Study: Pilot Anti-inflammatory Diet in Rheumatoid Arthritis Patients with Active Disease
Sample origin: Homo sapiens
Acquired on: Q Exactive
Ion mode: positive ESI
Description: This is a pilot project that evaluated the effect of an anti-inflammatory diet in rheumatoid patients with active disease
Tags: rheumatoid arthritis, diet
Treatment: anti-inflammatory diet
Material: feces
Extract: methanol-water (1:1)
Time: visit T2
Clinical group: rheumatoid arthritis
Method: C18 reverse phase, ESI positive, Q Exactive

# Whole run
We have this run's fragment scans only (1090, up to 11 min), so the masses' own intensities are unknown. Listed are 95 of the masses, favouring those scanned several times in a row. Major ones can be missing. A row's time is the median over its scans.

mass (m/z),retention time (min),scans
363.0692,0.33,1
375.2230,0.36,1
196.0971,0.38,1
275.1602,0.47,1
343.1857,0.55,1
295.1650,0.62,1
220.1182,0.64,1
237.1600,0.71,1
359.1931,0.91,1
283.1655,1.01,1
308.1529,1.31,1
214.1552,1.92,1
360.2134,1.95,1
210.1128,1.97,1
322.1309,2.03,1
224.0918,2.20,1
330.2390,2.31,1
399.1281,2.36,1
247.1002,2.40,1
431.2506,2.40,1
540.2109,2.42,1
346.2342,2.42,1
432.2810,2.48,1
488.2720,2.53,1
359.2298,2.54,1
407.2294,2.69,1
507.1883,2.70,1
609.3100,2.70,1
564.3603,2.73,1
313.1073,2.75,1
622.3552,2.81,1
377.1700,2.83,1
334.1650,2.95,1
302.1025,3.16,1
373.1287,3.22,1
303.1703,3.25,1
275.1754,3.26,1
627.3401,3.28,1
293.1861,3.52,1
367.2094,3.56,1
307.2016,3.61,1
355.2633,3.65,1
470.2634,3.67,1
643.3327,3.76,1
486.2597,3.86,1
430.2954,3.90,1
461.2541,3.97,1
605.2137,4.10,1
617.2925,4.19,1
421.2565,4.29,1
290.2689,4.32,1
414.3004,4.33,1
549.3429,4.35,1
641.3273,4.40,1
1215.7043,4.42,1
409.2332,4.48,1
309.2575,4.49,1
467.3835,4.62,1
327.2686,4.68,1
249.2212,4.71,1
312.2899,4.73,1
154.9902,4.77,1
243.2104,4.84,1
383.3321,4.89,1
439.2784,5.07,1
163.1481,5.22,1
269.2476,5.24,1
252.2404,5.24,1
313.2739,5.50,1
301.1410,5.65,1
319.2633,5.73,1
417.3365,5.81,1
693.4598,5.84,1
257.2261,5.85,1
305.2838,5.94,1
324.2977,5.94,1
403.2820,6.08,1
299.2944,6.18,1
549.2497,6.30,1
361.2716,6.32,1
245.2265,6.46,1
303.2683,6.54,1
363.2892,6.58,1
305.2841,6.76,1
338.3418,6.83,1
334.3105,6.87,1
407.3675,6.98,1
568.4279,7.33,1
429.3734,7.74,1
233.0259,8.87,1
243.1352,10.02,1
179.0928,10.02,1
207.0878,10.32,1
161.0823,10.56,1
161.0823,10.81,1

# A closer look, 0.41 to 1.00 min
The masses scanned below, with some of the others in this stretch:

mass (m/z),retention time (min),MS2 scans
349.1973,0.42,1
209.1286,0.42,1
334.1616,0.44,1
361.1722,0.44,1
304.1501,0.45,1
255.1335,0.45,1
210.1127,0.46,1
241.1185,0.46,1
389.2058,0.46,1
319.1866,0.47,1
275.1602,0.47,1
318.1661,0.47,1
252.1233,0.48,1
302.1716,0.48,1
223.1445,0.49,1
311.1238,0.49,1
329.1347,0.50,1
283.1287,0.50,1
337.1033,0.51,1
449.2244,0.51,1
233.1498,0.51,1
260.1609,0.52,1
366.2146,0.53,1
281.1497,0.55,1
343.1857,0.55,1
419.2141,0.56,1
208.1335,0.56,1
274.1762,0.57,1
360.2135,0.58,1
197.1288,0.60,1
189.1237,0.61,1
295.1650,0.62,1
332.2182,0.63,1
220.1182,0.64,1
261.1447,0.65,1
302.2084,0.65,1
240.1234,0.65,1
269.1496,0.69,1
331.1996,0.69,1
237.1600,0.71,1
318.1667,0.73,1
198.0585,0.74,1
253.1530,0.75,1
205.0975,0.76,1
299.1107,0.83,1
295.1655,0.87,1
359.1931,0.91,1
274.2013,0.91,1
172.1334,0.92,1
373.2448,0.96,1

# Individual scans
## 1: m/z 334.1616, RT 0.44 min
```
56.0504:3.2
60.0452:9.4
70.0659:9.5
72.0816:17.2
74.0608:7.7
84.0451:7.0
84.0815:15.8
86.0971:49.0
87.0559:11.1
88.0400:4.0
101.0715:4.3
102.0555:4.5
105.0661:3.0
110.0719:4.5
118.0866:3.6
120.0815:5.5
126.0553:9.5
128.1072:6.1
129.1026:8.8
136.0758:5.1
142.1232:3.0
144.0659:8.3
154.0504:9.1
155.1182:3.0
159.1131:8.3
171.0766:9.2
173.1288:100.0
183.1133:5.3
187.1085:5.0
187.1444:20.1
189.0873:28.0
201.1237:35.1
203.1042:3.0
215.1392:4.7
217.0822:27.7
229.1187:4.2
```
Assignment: Peaks explained: 201.1237 C9H17N2O3+, 189.0873 C7H13N2O4+, 173.1288 C8H17N2O2+, 86.0971 C5H12N+. Ion C13H24N3O7+, likely [M+H]+ of C13H23N3O7; structure open. Estimated probability 0.97. Class: Polypeptides.
Possible structures for C13H23N3O7 [M+H]+ (probability):
Ser-Leu-Asp, CC(C)CC(NC(=O)C(N)CO)C(=O)NC(CC(=O)O)C(=O)O (0.11)
Ser-Ile-Asp, CCC(C)C(NC(=O)C(N)CO)C(=O)NC(CC(=O)O)C(=O)O (0.03)
not listed (0.86)

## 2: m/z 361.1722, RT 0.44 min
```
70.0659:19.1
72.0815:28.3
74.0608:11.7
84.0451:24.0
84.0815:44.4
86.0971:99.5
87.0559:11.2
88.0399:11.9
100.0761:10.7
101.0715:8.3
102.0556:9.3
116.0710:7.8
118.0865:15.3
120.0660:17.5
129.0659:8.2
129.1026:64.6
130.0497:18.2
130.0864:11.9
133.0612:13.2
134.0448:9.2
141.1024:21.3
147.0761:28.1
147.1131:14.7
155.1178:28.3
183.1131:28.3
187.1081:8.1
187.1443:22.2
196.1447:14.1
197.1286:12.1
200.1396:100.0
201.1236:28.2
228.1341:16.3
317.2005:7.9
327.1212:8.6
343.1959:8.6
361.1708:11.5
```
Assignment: Ion C14H25N4O7+, likely [M+H]+ of C14H24N4O7; structure open. Estimated probability 0.92.

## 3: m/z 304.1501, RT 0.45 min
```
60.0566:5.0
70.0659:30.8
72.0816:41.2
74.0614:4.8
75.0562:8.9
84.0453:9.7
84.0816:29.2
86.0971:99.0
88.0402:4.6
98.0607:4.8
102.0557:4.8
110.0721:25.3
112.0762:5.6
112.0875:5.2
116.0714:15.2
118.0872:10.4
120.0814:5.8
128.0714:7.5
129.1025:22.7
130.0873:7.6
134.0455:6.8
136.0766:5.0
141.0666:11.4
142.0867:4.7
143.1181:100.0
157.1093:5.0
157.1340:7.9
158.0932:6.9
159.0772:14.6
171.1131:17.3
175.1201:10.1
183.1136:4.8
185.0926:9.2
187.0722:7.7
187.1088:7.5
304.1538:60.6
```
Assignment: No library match. No confident formula. Low-mass fragments fit 171.1131 C8H15N2O2+, 143.1181 C7H15N2O+, 129.1025 C6H13N2O+, 86.0971 C5H12N+, 84.0816 C5H10N+. Possible markers: 86.0971 (leucine or isoleucine immonium), 84.0816 (lysine or pipecolate immonium).

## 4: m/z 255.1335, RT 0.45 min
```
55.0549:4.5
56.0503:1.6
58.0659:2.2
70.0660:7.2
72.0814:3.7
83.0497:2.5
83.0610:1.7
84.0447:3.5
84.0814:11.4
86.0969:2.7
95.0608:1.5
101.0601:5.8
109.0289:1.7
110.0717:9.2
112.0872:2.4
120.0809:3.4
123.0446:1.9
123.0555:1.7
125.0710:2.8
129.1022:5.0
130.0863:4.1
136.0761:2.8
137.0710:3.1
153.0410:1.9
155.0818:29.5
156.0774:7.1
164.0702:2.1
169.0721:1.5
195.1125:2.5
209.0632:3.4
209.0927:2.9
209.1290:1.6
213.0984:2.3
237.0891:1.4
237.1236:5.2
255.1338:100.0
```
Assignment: Tentative composition C12H19N2O4+. A better scan would help confirm this. Estimated probability 0.85.

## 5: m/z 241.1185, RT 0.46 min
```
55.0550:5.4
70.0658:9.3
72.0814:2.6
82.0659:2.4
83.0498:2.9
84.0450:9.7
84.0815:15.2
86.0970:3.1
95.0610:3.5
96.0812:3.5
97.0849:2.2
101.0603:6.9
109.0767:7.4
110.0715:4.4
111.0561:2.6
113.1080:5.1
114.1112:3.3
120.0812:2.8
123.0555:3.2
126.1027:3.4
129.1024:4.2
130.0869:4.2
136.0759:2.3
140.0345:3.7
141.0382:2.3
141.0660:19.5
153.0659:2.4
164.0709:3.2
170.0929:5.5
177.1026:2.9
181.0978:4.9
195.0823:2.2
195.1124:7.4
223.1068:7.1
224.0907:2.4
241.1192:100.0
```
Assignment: Ion C11H17N2O4+, likely [M+H]+ of C11H16N2O4; structure open. Estimated probability 0.82.

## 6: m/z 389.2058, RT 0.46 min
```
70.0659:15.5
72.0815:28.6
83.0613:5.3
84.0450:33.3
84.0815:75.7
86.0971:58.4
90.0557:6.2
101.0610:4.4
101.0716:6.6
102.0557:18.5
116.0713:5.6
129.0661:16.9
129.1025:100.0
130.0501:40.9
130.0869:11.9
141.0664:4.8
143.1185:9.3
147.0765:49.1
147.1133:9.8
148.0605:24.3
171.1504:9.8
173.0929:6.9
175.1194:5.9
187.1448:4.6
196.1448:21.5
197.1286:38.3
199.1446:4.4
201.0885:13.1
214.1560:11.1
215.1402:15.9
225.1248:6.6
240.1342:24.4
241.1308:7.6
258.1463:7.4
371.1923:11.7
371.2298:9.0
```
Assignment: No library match. No confident formula. Low-mass fragments fit 147.0765 C5H11N2O3+, 130.0501 C5H8NO3+, 129.1025 C6H13N2O+, 86.0971 C5H12N+, 84.0815 C5H10N+. Possible markers: 86.0971 (leucine or isoleucine immonium), 84.0815 (lysine or pipecolate immonium).

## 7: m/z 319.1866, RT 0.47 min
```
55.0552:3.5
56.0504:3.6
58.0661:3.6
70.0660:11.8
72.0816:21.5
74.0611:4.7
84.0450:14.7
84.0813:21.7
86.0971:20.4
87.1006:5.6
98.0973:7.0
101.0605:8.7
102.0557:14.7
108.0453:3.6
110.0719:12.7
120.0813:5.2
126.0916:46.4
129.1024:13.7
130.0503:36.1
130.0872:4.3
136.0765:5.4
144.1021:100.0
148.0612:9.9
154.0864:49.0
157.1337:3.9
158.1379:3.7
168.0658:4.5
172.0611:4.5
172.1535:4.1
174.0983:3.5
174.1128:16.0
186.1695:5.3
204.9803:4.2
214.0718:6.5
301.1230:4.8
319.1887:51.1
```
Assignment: Fragments: 154.0864 C8H12NO2+, 144.1021 C7H14NO2+, 126.0916 C7H12NO+. Tentative composition C14H27N2O6+. Estimated probability 0.85.

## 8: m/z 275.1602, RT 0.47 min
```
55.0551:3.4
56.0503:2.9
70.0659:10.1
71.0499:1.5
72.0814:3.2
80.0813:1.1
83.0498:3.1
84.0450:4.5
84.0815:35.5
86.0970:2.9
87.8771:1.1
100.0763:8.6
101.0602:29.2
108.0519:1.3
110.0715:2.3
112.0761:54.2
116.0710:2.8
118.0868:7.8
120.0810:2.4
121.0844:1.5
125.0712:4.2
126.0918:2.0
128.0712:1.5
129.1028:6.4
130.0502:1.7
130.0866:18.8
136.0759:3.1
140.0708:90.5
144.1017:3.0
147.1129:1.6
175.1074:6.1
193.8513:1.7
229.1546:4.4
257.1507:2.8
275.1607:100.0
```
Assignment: Ion C12H23N2O5+, likely [M+H]+ of C12H22N2O5; structure open. Estimated probability 0.86. Class: Carboxylic acids and derivatives.
Possible structures for C12H22N2O5 [M+H]+ (probability):
CC(C)C(NCC(=O)NC(C(=O)O)C(C)C)C(=O)O (0.19)
not listed (0.81)

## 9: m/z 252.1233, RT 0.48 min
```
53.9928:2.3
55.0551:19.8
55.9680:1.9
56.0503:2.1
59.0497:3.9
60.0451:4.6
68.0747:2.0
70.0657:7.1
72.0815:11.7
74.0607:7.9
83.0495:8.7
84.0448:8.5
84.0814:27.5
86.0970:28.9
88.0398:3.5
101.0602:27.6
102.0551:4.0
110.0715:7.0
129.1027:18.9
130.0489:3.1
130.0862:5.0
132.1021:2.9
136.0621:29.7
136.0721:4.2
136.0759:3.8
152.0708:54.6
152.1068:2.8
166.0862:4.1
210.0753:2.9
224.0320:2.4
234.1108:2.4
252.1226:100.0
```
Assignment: Peaks explained: 152.0708 C8H10NO2+, 101.0602 C5H9O2+, 86.0970 C5H12N+. Tentative composition C13H18NO4+. Estimated probability 0.78.

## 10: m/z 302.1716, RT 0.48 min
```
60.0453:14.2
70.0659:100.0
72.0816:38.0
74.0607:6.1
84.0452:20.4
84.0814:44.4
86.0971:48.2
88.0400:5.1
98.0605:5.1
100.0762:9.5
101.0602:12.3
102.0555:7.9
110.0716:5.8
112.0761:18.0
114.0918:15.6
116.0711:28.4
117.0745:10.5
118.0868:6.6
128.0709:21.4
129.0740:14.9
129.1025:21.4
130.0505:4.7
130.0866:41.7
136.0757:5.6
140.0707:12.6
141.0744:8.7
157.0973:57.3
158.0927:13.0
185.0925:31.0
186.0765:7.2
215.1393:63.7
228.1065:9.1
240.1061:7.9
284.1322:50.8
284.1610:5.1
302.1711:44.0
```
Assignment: Ion C13H24N3O5+, likely [M+H]+ of C13H23N3O5; structure open. Estimated probability 0.94. Class: Carboxylic acids and derivatives.

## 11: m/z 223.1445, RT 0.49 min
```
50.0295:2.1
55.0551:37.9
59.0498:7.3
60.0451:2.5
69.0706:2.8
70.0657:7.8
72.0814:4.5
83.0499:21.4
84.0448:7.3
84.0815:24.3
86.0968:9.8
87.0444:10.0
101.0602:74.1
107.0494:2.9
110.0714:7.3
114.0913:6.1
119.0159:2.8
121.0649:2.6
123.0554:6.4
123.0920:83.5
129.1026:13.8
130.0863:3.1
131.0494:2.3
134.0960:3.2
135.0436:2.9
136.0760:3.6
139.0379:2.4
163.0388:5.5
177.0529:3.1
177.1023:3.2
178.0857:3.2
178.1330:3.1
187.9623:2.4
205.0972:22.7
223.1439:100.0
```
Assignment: Composition C12H19N2O2+; not identified further. A better scan would help confirm this. Estimated probability 0.94.

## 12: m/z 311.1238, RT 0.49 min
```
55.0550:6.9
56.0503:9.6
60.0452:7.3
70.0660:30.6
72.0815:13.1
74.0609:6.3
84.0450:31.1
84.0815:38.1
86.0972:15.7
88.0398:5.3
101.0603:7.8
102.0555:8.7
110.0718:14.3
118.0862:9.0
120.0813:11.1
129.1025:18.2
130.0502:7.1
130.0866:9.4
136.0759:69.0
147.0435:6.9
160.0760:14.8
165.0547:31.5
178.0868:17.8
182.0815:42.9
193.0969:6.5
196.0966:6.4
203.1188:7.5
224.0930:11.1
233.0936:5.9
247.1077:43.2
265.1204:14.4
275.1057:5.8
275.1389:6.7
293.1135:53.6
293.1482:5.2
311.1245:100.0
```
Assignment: Composition C14H19N2O6+; not identified further. Estimated probability 0.96. Class: Carboxylic acids and derivatives. A better scan would help confirm this.

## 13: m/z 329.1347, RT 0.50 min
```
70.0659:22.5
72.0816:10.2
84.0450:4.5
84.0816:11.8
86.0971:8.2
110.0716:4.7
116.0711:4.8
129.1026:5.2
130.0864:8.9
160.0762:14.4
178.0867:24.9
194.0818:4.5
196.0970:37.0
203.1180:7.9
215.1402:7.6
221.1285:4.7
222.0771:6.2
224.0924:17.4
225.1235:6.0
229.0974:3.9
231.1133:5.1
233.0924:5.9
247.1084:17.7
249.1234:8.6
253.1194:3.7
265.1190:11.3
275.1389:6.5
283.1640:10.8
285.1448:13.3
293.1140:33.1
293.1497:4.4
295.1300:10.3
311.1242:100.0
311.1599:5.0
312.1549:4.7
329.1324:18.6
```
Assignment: Fragment formulas: 311.1242 C14H19N2O6+, 293.1140 C14H17N2O5+, 196.0970 C10H14NO3+, 178.0867 C10H12NO2+. Ion C14H21N2O7+, likely [M+H]+ of C14H20N2O7; structure open. Estimated probability 0.94.

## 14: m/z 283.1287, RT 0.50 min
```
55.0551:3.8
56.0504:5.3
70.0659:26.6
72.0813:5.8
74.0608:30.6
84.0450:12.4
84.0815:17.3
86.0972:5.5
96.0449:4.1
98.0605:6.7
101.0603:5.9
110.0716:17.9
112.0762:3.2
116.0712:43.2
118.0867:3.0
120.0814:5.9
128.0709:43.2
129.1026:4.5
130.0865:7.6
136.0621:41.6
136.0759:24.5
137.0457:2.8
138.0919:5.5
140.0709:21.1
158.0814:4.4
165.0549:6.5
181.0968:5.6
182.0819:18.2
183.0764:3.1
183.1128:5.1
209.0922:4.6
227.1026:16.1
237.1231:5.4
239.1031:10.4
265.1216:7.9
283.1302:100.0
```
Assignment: Fragments: 128.0709 C6H10NO2+, 116.0712 C5H10NO2+, 74.0608 C3H8NO+, 70.0659 C4H8N+. Ion C13H19N2O5+, likely [M+H]+ of C13H18N2O5; structure open. Estimated probability 0.96. Class: Carboxylic acids and derivatives.
Possible structures for C13H18N2O5 [M+H]+ (probability):
Thr-Tyr, CC(O)C(N)C(=O)NC(Cc1ccc(O)cc1)C(=O)O (0.45)
not listed (0.55)

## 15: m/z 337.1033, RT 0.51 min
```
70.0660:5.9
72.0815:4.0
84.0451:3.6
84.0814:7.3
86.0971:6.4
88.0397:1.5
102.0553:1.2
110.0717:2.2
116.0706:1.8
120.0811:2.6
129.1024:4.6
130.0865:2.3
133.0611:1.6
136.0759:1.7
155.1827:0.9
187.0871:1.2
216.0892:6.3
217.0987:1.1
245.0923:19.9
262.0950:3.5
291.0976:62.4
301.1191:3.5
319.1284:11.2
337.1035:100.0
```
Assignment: Tentative composition C15H17N2O7+. Estimated probability 0.66.

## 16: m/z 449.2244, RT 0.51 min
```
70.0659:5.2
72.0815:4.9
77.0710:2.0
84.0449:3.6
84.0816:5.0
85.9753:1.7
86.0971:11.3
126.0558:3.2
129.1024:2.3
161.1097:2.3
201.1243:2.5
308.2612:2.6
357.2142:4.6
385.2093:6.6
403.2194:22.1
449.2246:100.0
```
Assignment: Tentative composition C18H33N4O9+. Another ion of the same compound would help confirm this. Estimated probability 0.81.

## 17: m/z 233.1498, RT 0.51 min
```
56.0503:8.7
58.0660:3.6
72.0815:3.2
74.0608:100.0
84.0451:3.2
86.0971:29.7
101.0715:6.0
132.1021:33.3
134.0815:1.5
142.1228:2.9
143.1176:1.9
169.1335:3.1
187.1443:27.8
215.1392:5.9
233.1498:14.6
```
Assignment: Fragments: 187.1443 C9H19N2O2+, 132.1021 C6H14NO2+, 101.0715 C4H9N2O+, 86.0971 C5H12N+, 74.0608 C3H8NO+, 56.0503 C3H6N+. Ion C10H21N2O4+, likely [M+H]+ of C10H20N2O4; structure open. Estimated probability 0.99. Class: Carboxylic acids and derivatives.

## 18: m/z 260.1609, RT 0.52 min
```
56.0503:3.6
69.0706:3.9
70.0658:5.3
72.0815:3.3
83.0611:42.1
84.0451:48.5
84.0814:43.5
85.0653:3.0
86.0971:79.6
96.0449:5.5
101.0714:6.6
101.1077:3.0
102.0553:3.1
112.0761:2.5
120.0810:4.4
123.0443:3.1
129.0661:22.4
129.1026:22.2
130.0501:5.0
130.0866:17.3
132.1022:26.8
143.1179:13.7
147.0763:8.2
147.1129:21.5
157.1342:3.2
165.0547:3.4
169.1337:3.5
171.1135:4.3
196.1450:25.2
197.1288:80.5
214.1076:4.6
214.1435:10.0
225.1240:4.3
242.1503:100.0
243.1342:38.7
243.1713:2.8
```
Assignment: Peaks explained: 242.1503 C11H20N3O3+, 197.1288 C10H17N2O2+, 86.0971 C5H12N+. Ion C11H22N3O4+, likely [M+H]+ of C11H21N3O4; structure open. Estimated probability 0.96. Class: Carboxylic acids and derivatives.
Possible structures for C11H21N3O4 [M+H]+ (probability):
Gln-Ile, CCC(C)C(NC(=O)C(N)CCC(N)=O)C(=O)O (0.10)
Gln-Leu, CC(C)CC(NC(=O)C(N)CCC(N)=O)C(=O)O (0.06)
not listed (0.84)

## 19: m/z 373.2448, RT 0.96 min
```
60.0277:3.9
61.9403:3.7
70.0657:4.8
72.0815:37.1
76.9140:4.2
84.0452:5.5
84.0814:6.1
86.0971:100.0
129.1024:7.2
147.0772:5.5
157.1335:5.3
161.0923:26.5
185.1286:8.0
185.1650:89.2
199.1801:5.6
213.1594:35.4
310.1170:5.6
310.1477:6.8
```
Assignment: Fragment formulas: 213.1594 C11H21N2O2+, 185.1650 C10H21N2O+, 86.0971 C5H12N+, 72.0815 C4H10N+. Ion C17H33N4O5+, likely [M+H]+ of C17H32N4O5; structure open. Estimated probability 0.99.
Possible structures for C17H32N4O5 [M+H]+ (probability):
CCC(C)C(NC(=O)C(N)C(C)C)C(=O)NC(C)C(=O)NC(C)C(=O)O (in silico) (0.15)
not listed (0.85)

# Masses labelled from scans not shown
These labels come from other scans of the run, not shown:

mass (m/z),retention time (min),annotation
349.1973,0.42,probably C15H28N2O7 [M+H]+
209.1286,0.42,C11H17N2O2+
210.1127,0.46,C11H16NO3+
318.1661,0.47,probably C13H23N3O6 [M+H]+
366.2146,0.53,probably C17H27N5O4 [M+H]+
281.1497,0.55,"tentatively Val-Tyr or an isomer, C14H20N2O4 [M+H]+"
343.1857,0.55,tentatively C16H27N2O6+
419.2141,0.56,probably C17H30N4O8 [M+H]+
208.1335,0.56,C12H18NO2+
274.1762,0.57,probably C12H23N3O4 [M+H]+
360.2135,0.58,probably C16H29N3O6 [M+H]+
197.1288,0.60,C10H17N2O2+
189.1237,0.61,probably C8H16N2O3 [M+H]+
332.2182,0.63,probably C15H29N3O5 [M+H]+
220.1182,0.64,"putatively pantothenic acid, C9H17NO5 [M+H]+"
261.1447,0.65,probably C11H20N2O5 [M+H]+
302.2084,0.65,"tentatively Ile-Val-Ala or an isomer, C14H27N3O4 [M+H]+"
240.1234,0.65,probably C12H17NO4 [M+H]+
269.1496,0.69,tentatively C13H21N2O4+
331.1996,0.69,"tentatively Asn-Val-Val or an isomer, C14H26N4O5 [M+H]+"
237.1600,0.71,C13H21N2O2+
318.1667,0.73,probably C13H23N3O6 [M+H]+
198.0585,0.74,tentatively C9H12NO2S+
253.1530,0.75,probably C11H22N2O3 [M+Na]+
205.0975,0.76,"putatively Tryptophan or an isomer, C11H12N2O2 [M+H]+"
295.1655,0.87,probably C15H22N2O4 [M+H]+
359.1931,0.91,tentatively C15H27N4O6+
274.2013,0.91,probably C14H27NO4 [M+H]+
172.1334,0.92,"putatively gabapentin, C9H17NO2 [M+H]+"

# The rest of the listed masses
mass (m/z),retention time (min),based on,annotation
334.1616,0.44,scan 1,probably C13H23N3O7 [M+H]+
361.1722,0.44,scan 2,probably C14H24N4O7 [M+H]+
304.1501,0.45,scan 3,unknown
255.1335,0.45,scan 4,tentatively C12H19N2O4+
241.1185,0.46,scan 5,probably C11H16N2O4 [M+H]+
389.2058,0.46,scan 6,unknown
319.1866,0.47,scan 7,tentatively C14H27N2O6+
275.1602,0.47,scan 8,probably C12H22N2O5 [M+H]+
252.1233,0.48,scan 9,tentatively C13H18NO4+
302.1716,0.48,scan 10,probably C13H23N3O5 [M+H]+
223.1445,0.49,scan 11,probably C12H19N2O2+
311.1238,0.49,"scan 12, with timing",probably [M+H-H2O]+ of the molecule that gives 329.1347 (C14H20N2O7)
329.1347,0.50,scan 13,probably C14H20N2O7 [M+H]+
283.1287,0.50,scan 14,probably C13H18N2O5 [M+H]+
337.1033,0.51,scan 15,tentatively C15H17N2O7+
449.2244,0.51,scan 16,tentatively C18H33N4O9+
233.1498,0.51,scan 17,probably C10H20N2O4 [M+H]+
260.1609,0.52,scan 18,probably C11H21N3O4 [M+H]+
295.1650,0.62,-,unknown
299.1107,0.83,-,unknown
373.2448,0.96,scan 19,probably C17H32N4O5 [M+H]+

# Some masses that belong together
- At 0.50 min, 2 masses probably come from one molecule, C14H20N2O7: 329.1347 [M+H]+ and 311.1238 [M+H-H2O]+.